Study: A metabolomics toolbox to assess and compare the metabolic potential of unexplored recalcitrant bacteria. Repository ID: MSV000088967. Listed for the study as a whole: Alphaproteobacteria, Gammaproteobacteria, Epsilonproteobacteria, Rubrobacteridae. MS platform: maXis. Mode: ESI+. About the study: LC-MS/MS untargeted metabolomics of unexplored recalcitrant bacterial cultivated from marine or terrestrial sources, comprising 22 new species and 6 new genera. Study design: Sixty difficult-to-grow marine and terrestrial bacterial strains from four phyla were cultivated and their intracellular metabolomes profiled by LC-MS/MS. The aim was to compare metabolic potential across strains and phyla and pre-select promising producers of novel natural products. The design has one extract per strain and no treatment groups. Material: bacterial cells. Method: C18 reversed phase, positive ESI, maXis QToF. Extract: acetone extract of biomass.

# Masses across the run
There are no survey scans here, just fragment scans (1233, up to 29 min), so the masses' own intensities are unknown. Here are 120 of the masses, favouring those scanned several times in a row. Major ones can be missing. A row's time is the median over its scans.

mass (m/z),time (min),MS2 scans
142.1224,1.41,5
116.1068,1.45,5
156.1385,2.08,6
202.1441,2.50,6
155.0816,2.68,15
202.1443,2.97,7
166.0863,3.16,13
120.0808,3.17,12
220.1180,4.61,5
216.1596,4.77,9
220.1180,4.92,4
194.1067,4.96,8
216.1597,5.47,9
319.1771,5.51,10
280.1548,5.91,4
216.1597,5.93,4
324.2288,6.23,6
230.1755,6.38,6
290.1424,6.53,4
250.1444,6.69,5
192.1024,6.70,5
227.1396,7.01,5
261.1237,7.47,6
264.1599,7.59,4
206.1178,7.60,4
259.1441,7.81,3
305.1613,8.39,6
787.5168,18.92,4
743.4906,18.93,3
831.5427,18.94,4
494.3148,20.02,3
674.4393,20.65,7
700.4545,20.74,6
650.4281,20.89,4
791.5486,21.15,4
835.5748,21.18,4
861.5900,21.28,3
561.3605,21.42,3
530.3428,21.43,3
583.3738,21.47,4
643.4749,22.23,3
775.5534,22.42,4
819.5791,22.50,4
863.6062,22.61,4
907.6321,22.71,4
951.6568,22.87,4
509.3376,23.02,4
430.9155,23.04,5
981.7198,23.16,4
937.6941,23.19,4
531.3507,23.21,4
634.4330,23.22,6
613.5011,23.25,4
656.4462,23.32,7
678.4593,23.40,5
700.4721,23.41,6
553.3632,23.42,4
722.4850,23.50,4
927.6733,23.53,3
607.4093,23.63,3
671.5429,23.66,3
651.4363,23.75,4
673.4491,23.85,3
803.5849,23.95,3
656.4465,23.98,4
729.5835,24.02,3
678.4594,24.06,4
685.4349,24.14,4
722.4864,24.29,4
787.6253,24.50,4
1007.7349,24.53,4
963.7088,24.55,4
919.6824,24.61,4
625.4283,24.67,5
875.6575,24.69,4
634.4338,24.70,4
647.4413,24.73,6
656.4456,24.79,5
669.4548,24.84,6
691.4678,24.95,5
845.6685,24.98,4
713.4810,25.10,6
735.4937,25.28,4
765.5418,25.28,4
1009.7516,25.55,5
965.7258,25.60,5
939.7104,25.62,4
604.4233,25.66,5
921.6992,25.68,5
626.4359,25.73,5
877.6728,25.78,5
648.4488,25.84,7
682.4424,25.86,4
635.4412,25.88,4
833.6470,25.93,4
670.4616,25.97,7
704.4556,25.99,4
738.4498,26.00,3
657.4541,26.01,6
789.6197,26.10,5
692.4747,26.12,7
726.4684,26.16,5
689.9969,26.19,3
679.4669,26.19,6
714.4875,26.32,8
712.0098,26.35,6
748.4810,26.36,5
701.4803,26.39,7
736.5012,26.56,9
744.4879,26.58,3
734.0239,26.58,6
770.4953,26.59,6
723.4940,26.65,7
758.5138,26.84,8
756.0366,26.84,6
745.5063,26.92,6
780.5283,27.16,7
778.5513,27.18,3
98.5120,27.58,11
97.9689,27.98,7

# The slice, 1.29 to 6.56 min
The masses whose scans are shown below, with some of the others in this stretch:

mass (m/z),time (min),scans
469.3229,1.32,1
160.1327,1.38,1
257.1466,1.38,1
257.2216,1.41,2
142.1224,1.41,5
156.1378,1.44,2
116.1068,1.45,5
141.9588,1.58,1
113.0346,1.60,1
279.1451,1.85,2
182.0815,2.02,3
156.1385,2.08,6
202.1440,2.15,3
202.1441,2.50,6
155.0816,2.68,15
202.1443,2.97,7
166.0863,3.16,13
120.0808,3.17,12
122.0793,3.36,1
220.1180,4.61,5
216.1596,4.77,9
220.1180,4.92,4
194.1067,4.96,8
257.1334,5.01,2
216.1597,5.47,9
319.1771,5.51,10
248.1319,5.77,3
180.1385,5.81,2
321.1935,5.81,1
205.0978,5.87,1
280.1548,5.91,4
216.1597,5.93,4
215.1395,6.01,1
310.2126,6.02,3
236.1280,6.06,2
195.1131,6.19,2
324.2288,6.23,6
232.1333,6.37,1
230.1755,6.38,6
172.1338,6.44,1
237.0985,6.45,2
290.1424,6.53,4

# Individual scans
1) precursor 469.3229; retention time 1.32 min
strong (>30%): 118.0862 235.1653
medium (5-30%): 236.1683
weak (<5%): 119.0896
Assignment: Tentative composition C20H45N4O8+.
Peaks: m/z 118.0862 C5H12NO2+; m/z 235.1653 C10H23N2O4+

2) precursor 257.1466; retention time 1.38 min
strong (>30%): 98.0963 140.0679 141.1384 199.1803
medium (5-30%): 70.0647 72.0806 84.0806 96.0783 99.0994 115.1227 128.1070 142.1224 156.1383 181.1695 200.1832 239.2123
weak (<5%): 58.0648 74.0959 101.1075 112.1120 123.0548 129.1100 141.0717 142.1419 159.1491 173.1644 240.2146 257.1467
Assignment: Small ions: 141.1384 C8H17N2+, 115.1227 C6H15N2+, 98.0963 C6H12N+, 84.0806 C5H10N+, 72.0806 C4H10N+, 70.0647 C4H8N+.

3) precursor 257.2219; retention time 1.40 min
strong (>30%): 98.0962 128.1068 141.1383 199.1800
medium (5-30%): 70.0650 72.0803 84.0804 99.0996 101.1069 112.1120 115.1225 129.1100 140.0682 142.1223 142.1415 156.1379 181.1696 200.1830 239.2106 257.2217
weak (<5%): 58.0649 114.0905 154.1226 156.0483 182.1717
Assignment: Likely formula C14H28N2O2 ([M+H]+, ion C14H29N2O2+).
Chance of each structure for C14H28N2O2 [M+H]+: CC(=O)CC(C)NCCCCNC(C)CC(C)=O (in silico) 0.21; other 0.79
Peaks: m/z 70.0650 C4H8N+ (loss of C10H21NO2); m/z 72.0803 C4H10N+ (loss of C10H19NO2); m/z 84.0804 C5H10N+ (loss of C9H19NO2); m/z 98.0962 C6H12N+ (loss of C8H17NO2); m/z 101.1069 C5H13N2+ (loss of C9H16O2); m/z 112.1120 C7H14N+ (loss of C7H15NO2); m/z 115.1225 C6H15N2+ (loss of C8H14O2); m/z 128.1068 C7H14NO+ (loss of C7H15NO); m/z 141.1383 C8H17N2+ (loss of C6H12O2); m/z 142.1223 C8H16NO+ (loss of C6H13NO); m/z 156.1379 C9H18NO+ (loss of C5H11NO); m/z 181.1696 C11H21N2+ (loss of C3H8O2); m/z 199.1800 C11H23N2O+ (loss of C3H6O); m/z 257.2217 precursor

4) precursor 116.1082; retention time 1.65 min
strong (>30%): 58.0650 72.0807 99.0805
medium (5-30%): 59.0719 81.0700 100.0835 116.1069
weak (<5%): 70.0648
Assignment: Losses from the precursor: NH3 to 99.0805. Small ions: 72.0807 C4H10N+, 58.0650 C3H8N+.

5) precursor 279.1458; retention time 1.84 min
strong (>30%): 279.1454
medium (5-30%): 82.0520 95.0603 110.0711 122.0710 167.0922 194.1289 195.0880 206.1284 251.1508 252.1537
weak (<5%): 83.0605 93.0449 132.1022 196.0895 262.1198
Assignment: Likely formula C13H18N4O3 ([M+H]+, ion C13H19N4O3+). Class: Carboxylic acids and derivatives.
Peaks: m/z 83.0605 C4H7N2+ (loss of C9H12N2O3); m/z 93.0449 C5H5N2+ (loss of C8H14N2O3); m/z 95.0603 C5H7N2+ (loss of C8H12N2O3); m/z 110.0711 C5H8N3+ (loss of C8H11NO3); m/z 122.0710 C6H8N3+ (loss of C7H11NO3); m/z 132.1022 C6H14NO2+ (loss of C7H5N3O); m/z 167.0922 C7H11N4O+ (loss of C6H8O2); m/z 194.1289 C10H16N3O+ (loss of C3H3NO2); m/z 195.0880 C8H11N4O2+ (loss of C5H8O); m/z 206.1284 C11H16N3O+ (loss of C2H3NO2); m/z 251.1508 C12H19N4O2+ (loss of CO); m/z 262.1198 C13H16N3O3+ (loss of NH3); m/z 279.1454 precursor

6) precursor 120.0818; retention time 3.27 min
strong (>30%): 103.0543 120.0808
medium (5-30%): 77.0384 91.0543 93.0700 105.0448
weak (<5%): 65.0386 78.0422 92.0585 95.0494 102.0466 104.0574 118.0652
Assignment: The ion is C8H10N+. May be an in-source fragment.
Peaks: m/z 65.0386 C5H5+ (loss of C3H5N); m/z 77.0384 C6H5+ (loss of C2H5N); m/z 91.0543 C7H7+ (loss of CH3N); m/z 93.0700 C7H9+ (loss of HCN); m/z 103.0543 C8H7+ (loss of NH3); m/z 120.0808 precursor

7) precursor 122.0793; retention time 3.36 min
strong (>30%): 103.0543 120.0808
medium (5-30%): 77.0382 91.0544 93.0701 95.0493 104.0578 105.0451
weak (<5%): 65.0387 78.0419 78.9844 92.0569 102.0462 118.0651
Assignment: Not annotated.

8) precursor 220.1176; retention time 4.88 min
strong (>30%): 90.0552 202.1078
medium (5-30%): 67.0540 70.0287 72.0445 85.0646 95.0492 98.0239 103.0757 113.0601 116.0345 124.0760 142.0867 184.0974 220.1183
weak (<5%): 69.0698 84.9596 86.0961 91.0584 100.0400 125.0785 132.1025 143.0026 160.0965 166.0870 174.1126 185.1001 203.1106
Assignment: Level 2: pantothenic acid | C9H17NO5 | [M+H]+ | CC(C)(CO)C(O)C(=O)NCCC(=O)O. Compound class: Organooxygen compounds.
Peaks: m/z 67.0540 C5H7+ (loss of C4H11NO5); m/z 69.0698 C5H9+ (loss of C4H9NO5); m/z 70.0287 C3H4NO+ (loss of C6H14O4); m/z 72.0445 C3H6NO+ (loss of C6H12O4); m/z 85.0646 C5H9O+ (loss of C4H9NO4); m/z 90.0552 C3H8NO2+ (loss of C6H10O3); m/z 95.0492 C6H7O+; m/z 98.0239 C4H4NO2+; m/z 100.0400 C4H6NO2+ (loss of C5H12O3); m/z 103.0757 C5H11O2+ from *C(O)C(C)(C)CO; m/z 113.0601 C6H9O2+ (loss of C3H9NO3); m/z 116.0345 C4H6NO3+ from *C(=O)NCCC(=O)O; m/z 124.0760 C7H10NO+; m/z 142.0867 C7H12NO2+ (loss of C2H6O3); m/z 160.0965 C7H14NO3+ from *CNC(=O)C(O)C(C)(C)CO; m/z 174.1126 C8H16NO3+ (loss of CH2O2); m/z 184.0974 C9H14NO3+ (loss of 2 H2O); m/z 202.1078 C9H16NO4+ (loss of H2O); m/z 220.1183 precursor

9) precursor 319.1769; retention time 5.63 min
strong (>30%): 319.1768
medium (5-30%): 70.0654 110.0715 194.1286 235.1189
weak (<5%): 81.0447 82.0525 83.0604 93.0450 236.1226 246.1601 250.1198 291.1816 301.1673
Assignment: C16H23N4O3+ fits the precursor's mass; [M+H]+ of C16H22N4O3. Structure not assigned.
Peaks: m/z 70.0654 C4H8N+; m/z 81.0447 C4H5N2+; m/z 83.0604 C4H7N2+; m/z 93.0450 C5H5N2+; m/z 110.0715 C5H8N3+; m/z 194.1286 C10H16N3O+ (loss of C6H7NO2); m/z 235.1189 C11H15N4O2+ (loss of C5H8O); m/z 246.1601 C14H20N3O+ (loss of C2H3NO2); m/z 250.1198 C12H16N3O3+ (loss of C4H7N); m/z 291.1816 C15H23N4O2+ (loss of CO); m/z 301.1673 C16H21N4O2+ (loss of H2O); m/z 319.1768 precursor

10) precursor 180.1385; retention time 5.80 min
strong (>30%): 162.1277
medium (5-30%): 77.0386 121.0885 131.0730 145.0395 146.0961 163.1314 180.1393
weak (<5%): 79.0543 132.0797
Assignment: The ion is C11H18NO+.
Peaks: m/z 77.0386 C6H5+ (loss of C5H13NO); m/z 121.0885 C8H11N+•; m/z 146.0961 C10H12N+; m/z 162.1277 C11H16N+ (loss of H2O); m/z 180.1393 precursor

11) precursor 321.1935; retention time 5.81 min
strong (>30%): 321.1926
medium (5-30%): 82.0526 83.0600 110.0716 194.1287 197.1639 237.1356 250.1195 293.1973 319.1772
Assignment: Losses from the precursor: CO to 293.1973. Small ions: 83.0600 C4H7N2+. Ranked ion formulas (unconfirmed): C16H25N4O3+, score 0.17.

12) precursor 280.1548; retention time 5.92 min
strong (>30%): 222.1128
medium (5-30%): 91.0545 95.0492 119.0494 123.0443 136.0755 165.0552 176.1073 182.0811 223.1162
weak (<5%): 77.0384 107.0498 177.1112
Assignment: The ion is C15H22NO4+. Class: Carboxylic acids and derivatives.
Peaks: m/z 91.0545 C7H7+ (loss of C8H15NO4); m/z 95.0492 C6H7O+ (loss of C9H15NO3); m/z 119.0494 C8H7O+ (loss of C7H15NO3); m/z 123.0443 C7H7O2+ (loss of C8H15NO2); m/z 136.0755 C8H10NO+ (loss of C7H12O3); m/z 165.0552 C9H9O3+ (loss of C6H13NO); m/z 176.1073 C11H14NO+ (loss of C4H8O3); m/z 182.0811 C9H12NO3+ (loss of C6H10O); m/z 222.1128 C12H16NO3+ (loss of C3H6O)

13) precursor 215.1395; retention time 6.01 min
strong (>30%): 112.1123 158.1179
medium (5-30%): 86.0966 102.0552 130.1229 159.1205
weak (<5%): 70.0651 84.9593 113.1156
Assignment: Tentative composition C10H19N2O3+. This spectrum alone may not be enough to confirm it.
Peaks: m/z 86.0966 C5H12N+ (loss of C5H7NO3); m/z 102.0552 C4H8NO2+ (loss of C6H11NO); m/z 112.1123 C7H14N+ (loss of C3H5NO3); m/z 130.1229 C7H16NO+ (loss of C3H3NO2); m/z 158.1179 C8H16NO2+ (loss of C2H3NO)

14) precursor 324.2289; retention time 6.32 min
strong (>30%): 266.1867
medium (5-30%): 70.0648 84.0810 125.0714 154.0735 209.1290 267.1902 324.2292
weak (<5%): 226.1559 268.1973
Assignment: Tentative composition C17H30N3O3+.
Peaks: m/z 70.0648 C4H8N+; m/z 84.0810 C5H10N+; m/z 125.0714 C6H9N2O+ (loss of C11H21NO2); m/z 209.1290 C11H17N2O2+ (loss of C6H13NO); m/z 266.1867 C14H24N3O2+ (loss of C3H6O); m/z 324.2292 precursor

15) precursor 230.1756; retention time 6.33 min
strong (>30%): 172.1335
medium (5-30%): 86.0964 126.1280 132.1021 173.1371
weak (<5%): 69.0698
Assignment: Likely formula C12H23NO3 ([M+H]+, ion C12H24NO3+). Class: Carboxylic acids and derivatives.
Chance of each structure for C12H23NO3 [M+H]+: 4-methyl-2-[(2-methyl-4-oxopentan-2-yl)amino]pentanoic acid, CC(=O)CC(C)(C)NC(CC(C)C)C(=O)O 0.08; CCC(C)C(NC(C)(C)CC(C)=O)C(=O)O (in silico) 0.05; other 0.87
Peaks: m/z 86.0964 C5H12N+ (loss of C7H12O3); m/z 126.1280 C8H16N+ (loss of C4H8O3); m/z 132.1021 C6H14NO2+ (loss of C6H10O); m/z 172.1335 C9H18NO2+ (loss of C3H6O)

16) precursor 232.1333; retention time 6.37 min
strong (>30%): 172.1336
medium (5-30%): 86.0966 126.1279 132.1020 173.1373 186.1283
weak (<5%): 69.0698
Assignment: Tentative composition C14H18NO2+.

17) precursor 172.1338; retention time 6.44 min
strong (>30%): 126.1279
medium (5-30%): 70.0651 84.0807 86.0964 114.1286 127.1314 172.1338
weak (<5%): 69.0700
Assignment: The ion is C9H18NO2+. Class: Carboxylic acids and derivatives.
Peaks: m/z 69.0700 C5H9+ (loss of C4H9NO2); m/z 70.0651 C4H8N+ (loss of C5H10O2); m/z 84.0807 C5H10N+ (loss of C4H8O2); m/z 86.0964 C5H12N+ (loss of C4H6O2); m/z 114.1286 C7H16N+ (loss of C2H2O2); m/z 126.1279 C8H16N+ (loss of CH2O2); m/z 172.1338 precursor

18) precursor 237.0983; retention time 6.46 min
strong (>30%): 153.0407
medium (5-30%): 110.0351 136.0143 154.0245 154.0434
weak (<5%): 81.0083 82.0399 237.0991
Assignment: Likely formula C10H12N4O3 ([M+H]+, ion C10H13N4O3+). Class: Imidazopyrimidines.
Peaks: m/z 110.0351 C4H4N3O+ (loss of C6H9NO2); m/z 153.0407 C5H5N4O2+ (loss of C5H8O); m/z 154.0245 C5H4N3O3+ (loss of C5H9N); m/z 237.0991 precursor

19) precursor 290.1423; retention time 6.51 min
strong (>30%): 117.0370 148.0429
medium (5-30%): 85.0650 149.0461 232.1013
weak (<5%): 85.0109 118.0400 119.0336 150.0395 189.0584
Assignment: Tentative composition C13H24NO4S+.
Peaks: m/z 85.0650 C5H9O+; m/z 117.0370 C5H9OS+ (loss of C8H15NO3); m/z 148.0429 C5H10NO2S+ (loss of C8H14O2); m/z 189.0584 C8H13O3S+ (loss of C5H11NO); m/z 232.1013 C10H18NO3S+ (loss of C3H6O)

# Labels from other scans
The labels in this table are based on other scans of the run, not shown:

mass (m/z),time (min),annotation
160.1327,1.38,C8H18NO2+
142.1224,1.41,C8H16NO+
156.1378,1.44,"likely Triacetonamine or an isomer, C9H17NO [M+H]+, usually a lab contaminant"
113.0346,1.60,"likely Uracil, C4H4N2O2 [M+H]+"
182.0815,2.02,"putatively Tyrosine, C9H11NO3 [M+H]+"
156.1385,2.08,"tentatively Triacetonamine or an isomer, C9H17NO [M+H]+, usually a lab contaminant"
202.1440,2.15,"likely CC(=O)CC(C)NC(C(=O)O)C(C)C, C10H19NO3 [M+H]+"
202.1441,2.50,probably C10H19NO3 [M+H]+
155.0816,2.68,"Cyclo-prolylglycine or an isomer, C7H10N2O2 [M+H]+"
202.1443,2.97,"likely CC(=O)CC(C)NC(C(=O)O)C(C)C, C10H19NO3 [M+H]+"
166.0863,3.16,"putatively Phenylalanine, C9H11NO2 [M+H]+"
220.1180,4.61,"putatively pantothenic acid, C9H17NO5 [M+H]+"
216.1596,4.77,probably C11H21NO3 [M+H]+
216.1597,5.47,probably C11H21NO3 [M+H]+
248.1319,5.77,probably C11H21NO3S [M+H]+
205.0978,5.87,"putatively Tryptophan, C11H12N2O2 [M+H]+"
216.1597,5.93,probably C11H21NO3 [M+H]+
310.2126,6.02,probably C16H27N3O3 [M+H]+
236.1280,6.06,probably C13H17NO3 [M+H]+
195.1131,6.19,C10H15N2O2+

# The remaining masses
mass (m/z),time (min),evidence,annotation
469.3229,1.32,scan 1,tentatively C20H45N4O8+
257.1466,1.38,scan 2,unlabelled
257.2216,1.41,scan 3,probably C14H28N2O2 [M+H]+
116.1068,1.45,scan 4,unlabelled
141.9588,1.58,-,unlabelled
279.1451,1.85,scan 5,probably C13H18N4O3 [M+H]+
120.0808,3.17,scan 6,C8H10N+
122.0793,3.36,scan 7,unlabelled
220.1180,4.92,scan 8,"putatively pantothenic acid, C9H17NO5 [M+H]+"
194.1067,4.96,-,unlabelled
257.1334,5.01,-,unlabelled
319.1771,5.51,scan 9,probably C16H22N4O3 [M+H]+
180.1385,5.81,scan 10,C11H18NO+
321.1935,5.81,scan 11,unlabelled
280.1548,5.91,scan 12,C15H22NO4+
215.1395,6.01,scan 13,tentatively C10H19N2O3+
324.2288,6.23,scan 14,tentatively C17H30N3O3+
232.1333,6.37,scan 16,tentatively C14H18NO2+
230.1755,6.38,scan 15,probably C12H23NO3 [M+H]+
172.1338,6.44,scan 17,C9H18NO2+
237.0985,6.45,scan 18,probably C10H12N4O3 [M+H]+
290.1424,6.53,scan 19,tentatively C13H24NO4S+